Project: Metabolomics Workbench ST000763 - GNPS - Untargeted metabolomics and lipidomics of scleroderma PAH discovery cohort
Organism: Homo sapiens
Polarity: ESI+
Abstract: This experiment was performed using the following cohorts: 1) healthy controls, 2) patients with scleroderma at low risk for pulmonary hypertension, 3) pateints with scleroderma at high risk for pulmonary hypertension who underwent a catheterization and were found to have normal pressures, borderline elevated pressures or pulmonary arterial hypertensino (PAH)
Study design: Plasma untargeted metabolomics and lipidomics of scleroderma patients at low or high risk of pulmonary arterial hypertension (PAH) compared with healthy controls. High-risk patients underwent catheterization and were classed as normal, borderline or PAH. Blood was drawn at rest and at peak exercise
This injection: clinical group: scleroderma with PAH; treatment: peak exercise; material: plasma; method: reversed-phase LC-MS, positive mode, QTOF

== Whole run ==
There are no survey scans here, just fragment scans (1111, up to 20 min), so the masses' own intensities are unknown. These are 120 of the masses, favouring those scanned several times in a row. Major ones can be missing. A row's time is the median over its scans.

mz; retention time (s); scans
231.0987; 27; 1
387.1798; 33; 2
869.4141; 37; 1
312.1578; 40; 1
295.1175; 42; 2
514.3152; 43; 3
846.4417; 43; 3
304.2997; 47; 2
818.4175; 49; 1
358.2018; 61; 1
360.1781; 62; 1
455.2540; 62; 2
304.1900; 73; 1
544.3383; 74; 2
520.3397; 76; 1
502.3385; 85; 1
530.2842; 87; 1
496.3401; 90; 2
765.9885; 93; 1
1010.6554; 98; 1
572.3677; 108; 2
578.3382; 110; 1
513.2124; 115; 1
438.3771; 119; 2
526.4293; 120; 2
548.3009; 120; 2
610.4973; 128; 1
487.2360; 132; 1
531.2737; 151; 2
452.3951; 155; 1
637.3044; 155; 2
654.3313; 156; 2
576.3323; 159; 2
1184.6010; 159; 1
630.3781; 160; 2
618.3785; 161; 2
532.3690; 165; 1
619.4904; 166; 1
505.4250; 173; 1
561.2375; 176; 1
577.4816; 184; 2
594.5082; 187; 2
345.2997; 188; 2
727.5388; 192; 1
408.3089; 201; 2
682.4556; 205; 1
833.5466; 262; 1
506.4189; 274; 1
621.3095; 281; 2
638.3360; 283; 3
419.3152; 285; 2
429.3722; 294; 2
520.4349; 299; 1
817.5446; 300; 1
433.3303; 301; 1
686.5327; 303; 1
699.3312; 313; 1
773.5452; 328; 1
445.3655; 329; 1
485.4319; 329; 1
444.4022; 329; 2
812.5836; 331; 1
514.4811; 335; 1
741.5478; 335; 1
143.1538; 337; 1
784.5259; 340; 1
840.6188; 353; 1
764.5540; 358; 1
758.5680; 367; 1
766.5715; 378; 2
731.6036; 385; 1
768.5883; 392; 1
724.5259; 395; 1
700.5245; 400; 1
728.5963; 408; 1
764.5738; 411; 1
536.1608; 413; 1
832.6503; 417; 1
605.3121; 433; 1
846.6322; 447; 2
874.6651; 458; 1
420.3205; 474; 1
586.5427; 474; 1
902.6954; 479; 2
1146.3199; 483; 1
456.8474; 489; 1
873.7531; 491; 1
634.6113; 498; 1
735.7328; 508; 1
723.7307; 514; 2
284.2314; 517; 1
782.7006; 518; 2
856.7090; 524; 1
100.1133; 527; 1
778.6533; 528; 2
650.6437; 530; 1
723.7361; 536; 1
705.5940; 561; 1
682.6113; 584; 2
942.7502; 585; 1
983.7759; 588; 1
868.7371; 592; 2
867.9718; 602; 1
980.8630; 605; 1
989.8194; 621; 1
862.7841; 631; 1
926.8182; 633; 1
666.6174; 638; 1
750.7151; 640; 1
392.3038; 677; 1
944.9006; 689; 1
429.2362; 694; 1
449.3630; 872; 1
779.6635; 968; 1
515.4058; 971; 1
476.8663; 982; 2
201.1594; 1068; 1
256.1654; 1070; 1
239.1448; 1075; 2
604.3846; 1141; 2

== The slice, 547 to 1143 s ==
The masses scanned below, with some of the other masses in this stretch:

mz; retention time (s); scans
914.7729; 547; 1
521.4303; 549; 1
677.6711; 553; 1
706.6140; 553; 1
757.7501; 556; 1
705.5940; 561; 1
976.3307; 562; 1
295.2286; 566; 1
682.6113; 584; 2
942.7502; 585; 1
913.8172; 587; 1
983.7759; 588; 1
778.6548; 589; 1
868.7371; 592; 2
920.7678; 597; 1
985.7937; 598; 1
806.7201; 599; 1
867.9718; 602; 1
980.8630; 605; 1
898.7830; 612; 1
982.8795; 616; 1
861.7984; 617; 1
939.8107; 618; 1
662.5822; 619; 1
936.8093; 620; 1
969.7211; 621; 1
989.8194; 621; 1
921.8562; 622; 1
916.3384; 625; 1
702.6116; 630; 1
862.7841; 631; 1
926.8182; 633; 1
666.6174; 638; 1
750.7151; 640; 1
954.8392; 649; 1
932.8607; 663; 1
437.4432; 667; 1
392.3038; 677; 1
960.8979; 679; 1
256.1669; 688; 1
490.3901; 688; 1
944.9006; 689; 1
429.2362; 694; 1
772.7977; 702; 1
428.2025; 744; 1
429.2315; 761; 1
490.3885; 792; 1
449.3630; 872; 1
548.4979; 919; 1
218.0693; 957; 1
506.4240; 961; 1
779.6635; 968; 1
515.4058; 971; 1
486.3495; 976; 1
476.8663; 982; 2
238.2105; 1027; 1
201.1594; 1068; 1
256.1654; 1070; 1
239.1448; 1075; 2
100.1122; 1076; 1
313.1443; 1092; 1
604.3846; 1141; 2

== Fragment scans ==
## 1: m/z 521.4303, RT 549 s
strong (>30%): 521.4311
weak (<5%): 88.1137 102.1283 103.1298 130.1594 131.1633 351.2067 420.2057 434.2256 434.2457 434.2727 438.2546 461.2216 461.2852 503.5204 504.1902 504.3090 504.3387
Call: By mass alone: 130.1594 C8H20N+, 102.1283 C6H16N+.

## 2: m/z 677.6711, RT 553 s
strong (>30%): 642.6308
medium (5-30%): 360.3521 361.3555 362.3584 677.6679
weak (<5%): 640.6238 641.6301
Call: Reads as inorganic or metal-containing ion.

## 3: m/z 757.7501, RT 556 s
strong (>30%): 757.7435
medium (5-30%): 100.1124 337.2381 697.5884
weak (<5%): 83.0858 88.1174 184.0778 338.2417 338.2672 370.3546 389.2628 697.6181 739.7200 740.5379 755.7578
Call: By mass alone: 100.1124 C6H14N+, 83.0858 C6H11+.

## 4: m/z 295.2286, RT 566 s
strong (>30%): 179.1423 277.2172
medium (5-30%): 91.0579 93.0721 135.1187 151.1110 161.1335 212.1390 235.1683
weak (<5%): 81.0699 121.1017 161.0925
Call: [M+H]+ of C18H30O3. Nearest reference: FA 18:3;O; the fit is partial.
Assigned peaks: 81.0699 = C6H9+ | 121.1017 = C9H13+ loss of C9H18O3 | 151.1110 = C10H15O+ loss of C8H16O2 | 161.1335 = C12H17+ loss of C6H14O3 | 179.1423 = C12H19O+ loss of C6H12O2 | 235.1683 = C15H23O2+ loss of C3H8O | 277.2172 = C18H29O2+ loss of H2O

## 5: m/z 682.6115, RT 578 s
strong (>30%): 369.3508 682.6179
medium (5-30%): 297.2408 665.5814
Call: Probably CE 18:2;O, C45H76O3, as [M+NH4]+. A better scan would help confirm this.
Assigned peaks: 297.2408 = C18H33O3+ | 369.3508 = C27H45+ | 682.6179 = C45H80NO3+ (precursor)

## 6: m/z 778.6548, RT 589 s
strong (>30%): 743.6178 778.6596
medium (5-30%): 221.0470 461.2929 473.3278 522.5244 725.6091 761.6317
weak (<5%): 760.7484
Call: Neutral losses: NH3 to 761.6317, H2O + NH3 to 743.6178.

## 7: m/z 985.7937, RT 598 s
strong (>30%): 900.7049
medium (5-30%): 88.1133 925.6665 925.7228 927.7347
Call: Composition C63H105N2O6+; not identified further. This ion alone may not settle the call.
Assigned peaks: 88.1133 = C5H14N+ | 900.7049 = C58H94NO6+ loss of C5H11N | 925.7228 = C61H97O6+ loss of C2H8N2 | 927.7347 = C60H97NO6+•

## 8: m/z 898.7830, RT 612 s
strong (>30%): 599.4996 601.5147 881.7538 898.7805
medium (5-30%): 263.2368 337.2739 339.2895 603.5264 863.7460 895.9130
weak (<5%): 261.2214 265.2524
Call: Composition C57H104NO6+; not identified further.
Assigned peaks: 261.2214 = C18H29O+ | 263.2368 = C18H31O+ | 265.2524 = C18H33O+ | 337.2739 = C21H37O3+ | 339.2895 = C21H39O3+ | 599.4996 = C39H67O4+ | 601.5147 = C39H69O4+ | 603.5264 = C38H69NO4+• | 863.7460 = C57H99O5+ loss of H2O + NH3 | 881.7538 = C57H101O6+ loss of NH3 | 898.7805 = C57H104NO6+ (precursor)

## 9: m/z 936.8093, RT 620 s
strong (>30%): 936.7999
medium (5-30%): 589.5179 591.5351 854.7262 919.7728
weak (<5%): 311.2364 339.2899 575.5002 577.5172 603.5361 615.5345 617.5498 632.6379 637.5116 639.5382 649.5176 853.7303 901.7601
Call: Composition C60H106NO6+; not identified further.
Assigned peaks: 311.2364 = C22H31O+ | 339.2899 = C21H39O3+ | 575.5002 = C37H67O4+ | 577.5172 = C37H69O4+ | 589.5179 = C38H69O4+ | 591.5351 = C38H71O4+ | 603.5361 = C39H71O4+ | 615.5345 = C40H71O4+ | 617.5498 = C40H73O4+ | 632.6379 = C42H82NO2+ | 639.5382 = C42H71O4+ | 649.5176 = C43H69O4+ | 853.7303 = C55H97O6+ loss of C5H9N | 854.7262 = C54H96NO6+ loss of C6H10 | 901.7601 = C60H101O5+ loss of H2O + NH3 | 919.7728 = C60H103O6+ loss of NH3 | 936.7999 = C60H106NO6+ (precursor)

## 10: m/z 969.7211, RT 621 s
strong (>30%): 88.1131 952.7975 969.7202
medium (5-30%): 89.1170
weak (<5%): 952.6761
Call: Ion formula probably C61H102KO6+. This ion alone may not settle the call.

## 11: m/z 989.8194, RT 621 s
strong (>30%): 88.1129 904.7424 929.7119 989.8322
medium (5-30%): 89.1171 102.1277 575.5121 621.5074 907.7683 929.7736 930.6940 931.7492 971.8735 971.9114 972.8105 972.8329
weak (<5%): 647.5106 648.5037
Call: By mass alone: 102.1277 C6H16N+, 88.1129 C5H14N+.

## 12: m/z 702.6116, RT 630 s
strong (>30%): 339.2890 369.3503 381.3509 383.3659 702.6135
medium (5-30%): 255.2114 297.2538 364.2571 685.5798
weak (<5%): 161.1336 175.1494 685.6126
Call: [M+NH4]+ of C48H76O2; a weak lead is SE 28:1/20:5, CCC=CCC=CCC=CCC=CCC=CCCCC(=O)OC1CCC2(C)C(=CCC3C2CCC2(C)C(C(C)CCC(C)C(C)C)CCC32)C1 or something close to it. Likely class: Steroids and steroid derivatives.
Assigned peaks: 161.1336 = C12H17+ | 175.1494 = C13H19+ | 255.2114 = C19H27+ | 369.3503 = C27H45+ | 381.3509 = C28H45+ | 383.3659 = C28H47+ | 702.6135 = C48H80NO2+ (precursor)

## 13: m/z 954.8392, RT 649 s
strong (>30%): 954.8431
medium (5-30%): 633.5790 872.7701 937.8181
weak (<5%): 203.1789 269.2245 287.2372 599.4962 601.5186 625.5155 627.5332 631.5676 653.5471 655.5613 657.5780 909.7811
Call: Composition C61H112NO6+; not identified further. Likely class: Glycerolipids.
Assigned peaks: 203.1789 = C15H23+ | 269.2245 = C20H29+ | 287.2372 = C20H31O+ | 601.5186 = C39H69O4+ | 625.5155 = C41H69O4+ | 627.5332 = C41H71O4+ | 631.5676 = C41H75O4+ | 633.5790 = C41H77O4+ | 653.5471 = C43H73O4+ | 655.5613 = C43H75O4+ | 657.5780 = C43H77O4+ | 872.7701 = C55H102NO6+ loss of C6H10 | 937.8181 = C61H109O6+ loss of NH3 | 954.8431 = C61H112NO6+ (precursor)

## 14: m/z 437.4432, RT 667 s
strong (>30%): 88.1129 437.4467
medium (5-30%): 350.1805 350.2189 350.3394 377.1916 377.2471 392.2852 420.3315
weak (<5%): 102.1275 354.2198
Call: Candidate ion formulas, none certain: C28H57N2O+, score 0.12. By mass alone: 88.1129 C5H14N+.

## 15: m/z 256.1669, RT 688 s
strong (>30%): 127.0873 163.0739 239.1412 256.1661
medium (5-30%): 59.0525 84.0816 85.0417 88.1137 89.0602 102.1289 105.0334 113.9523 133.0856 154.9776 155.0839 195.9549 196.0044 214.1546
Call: Neutral losses: NH3 to 239.1412. By mass alone: 127.0873 C6H11N2O+, 102.1289 C6H16N+, 89.0602 C4H9O2+, 84.0816 C5H10N+.

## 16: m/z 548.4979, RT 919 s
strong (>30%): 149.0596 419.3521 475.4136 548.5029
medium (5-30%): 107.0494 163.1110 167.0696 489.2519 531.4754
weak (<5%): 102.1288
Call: Likely Irganox 1076, CCCCCCCCCCCCCCCCCCOC(=O)CCc1cc(C(C)(C)C)c(O)c(C(C)(C)C)c1 or a close isomer (C35H62O3, [M+NH4]+).
Chance of each structure for C35H62O3 [M+NH4]+: 43% Irganox 1076, CCCCCCCCCCCCCCCCCCOC(=O)CCc1cc(C(C)(C)C)c(O)c(C(C)(C)C)c1 | 3% octadecyl 3-(2,3-ditert-butyl-4-hydroxyphenyl)propanoate, CCCCCCCCCCCCCCCCCCOC(=O)CCc1ccc(O)c(C(C)(C)C)c1C(C)(C)C | 54% other
Assigned peaks: 107.0494 = C7H7O+ | 149.0596 = C9H9O2+ | 163.1110 = C11H15O+ | 167.0696 = C9H11O3+ | 419.3521 = C27H47O3+ loss of C8H19N | 475.4136 = C31H55O3+ loss of C4H11N | 531.4754 = C35H63O3+ loss of NH3 | 548.5029 = C35H66NO3+ (precursor)

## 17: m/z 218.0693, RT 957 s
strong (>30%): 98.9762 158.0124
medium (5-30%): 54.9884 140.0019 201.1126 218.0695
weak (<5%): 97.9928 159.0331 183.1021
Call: Likely calcium adduct ion: CaC7H16NO4+.

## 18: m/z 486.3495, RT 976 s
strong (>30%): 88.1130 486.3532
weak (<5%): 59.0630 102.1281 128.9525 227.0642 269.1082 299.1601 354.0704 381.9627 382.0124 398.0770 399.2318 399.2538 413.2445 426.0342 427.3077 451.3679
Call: By mass alone: 102.1281 C6H16N+, 88.1130 C5H14N+.

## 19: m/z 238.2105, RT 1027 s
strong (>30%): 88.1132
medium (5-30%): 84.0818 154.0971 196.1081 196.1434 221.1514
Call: Unassigned.

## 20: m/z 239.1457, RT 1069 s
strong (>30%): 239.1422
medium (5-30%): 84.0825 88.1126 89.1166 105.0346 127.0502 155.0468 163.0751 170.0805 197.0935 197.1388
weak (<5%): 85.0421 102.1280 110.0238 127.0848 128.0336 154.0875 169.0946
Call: Not annotated.

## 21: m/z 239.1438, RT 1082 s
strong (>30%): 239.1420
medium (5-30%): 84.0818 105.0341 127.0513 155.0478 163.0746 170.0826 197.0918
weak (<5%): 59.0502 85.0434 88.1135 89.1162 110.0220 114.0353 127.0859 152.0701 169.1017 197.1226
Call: By mass alone: 169.1017 C13H13+, 59.0502 C3H7O+.

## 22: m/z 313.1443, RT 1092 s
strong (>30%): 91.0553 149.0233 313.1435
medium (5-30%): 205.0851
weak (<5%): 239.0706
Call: Likely Benzyl butyl phthalate, CCCCOC(=O)c1ccccc1C(=O)OCc1ccccc1 or a close isomer (C19H20O4, [M+H]+).
Chance of each structure for C19H20O4 [M+H]+: 45% Benzyl butyl phthalate, CCCCOC(=O)c1ccccc1C(=O)OCc1ccccc1 | 55% other
Assigned peaks: 91.0553 = C7H7+ | 149.0233 = C8H5O3+ loss of C11H16O | 205.0851 = C12H13O3+ loss of C7H8O | 239.0706 = C15H11O3+ loss of C4H10O | 313.1435 = C19H21O4+ (precursor)

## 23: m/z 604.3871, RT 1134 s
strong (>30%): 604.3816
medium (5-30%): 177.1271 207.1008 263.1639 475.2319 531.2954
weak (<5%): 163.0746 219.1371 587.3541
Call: Tentatively Cc1cc(CCC(=O)OCCOCCOCCOC(=O)CCc2cc(C)c(O)c(C(C)(C)C)c2)cc(C(C)(C)C)c1O (C34H50O8, [M+NH4]+). Likely class: Benzene and substituted derivatives.
Chance of each structure for C34H50O8 [M+NH4]+: 68% Cc1cc(CCC(=O)OCCOCCOCCOC(=O)CCc2cc(C)c(O)c(C(C)(C)C)c2)cc(C(C)(C)C)c1O | 5% Cc1cc(O)c(C(C)(C)C)cc1CCC(=O)OCCOCCOCCOC(=O)CCc1cc(C(C)(C)C)c(O)cc1C | 27% other
Assigned peaks: 163.0746 = C10H11O2+ | 177.1271 = C12H17O+ | 207.1008 = C12H15O3+ | 219.1371 = C14H19O2+ | 263.1639 = C16H23O3+ | 475.2319 = C26H35O8+ loss of C8H19N | 531.2954 = C30H43O8+ loss of C4H11N | 587.3541 = C34H51O8+ loss of NH3 | 604.3816 = C34H54NO8+ (precursor)

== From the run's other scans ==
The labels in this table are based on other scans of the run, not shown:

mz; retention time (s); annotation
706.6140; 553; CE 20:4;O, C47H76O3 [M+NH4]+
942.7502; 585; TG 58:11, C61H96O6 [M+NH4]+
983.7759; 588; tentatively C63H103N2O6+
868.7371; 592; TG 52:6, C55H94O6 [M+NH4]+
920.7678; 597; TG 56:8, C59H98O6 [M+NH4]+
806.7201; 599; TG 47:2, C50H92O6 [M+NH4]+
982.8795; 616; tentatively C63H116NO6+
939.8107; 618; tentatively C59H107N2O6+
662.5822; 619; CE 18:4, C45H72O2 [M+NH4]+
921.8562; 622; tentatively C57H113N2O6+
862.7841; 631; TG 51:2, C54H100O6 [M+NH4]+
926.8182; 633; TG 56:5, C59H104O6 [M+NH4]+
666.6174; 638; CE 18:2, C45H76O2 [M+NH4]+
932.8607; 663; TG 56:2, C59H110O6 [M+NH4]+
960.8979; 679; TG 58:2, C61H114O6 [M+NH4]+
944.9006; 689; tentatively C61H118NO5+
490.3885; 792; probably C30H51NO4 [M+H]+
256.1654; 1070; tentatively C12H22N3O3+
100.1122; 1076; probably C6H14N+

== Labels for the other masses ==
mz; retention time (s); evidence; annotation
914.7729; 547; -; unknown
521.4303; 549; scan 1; unknown
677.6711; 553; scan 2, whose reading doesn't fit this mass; unknown
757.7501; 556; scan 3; unknown
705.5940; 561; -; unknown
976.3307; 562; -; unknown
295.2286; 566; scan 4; tentatively FA 18:3;O or an isomer, C18H30O3 [M+H]+
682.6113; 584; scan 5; likely CE 18:2;O, C45H76O3 [M+NH4]+
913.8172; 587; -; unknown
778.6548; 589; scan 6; unknown
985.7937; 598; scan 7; probably C63H105N2O6+
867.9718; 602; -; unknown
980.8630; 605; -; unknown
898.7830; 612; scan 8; C57H104NO6+
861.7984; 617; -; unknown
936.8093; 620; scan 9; C60H106NO6+
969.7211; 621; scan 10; tentatively C61H102KO6+
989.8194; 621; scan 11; unknown
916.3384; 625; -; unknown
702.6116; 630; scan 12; tentatively SE 28:1/20:5 or an isomer, C48H76O2 [M+NH4]+
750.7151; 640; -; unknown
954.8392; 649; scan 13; C61H112NO6+
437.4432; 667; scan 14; unknown
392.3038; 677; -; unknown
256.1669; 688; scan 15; unknown
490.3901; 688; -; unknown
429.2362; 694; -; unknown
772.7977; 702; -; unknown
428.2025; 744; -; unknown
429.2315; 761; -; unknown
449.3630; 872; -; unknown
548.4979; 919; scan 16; likely Irganox 1076 or an isomer, C35H62O3 [M+NH4]+, usually a lab contaminant
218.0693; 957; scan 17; probably a calcium adduct ion
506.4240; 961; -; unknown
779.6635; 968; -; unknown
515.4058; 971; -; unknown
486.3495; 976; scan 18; unknown
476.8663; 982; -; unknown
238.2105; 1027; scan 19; unknown
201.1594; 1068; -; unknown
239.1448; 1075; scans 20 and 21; unknown
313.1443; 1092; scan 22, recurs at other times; likely Benzyl butyl phthalate or an isomer, C19H20O4 [M+H]+, usually a lab contaminant (perhaps background, or a peak's tail)
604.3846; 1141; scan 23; tentatively Cc1cc(CCC(=O)OCCOCCOCCOC(=O)CCc2cc(C)c(O)c(C(C)(C)C)c2)cc(C(C)(C)C)c1O, C34H50O8 [M+NH4]+, usually a lab contaminant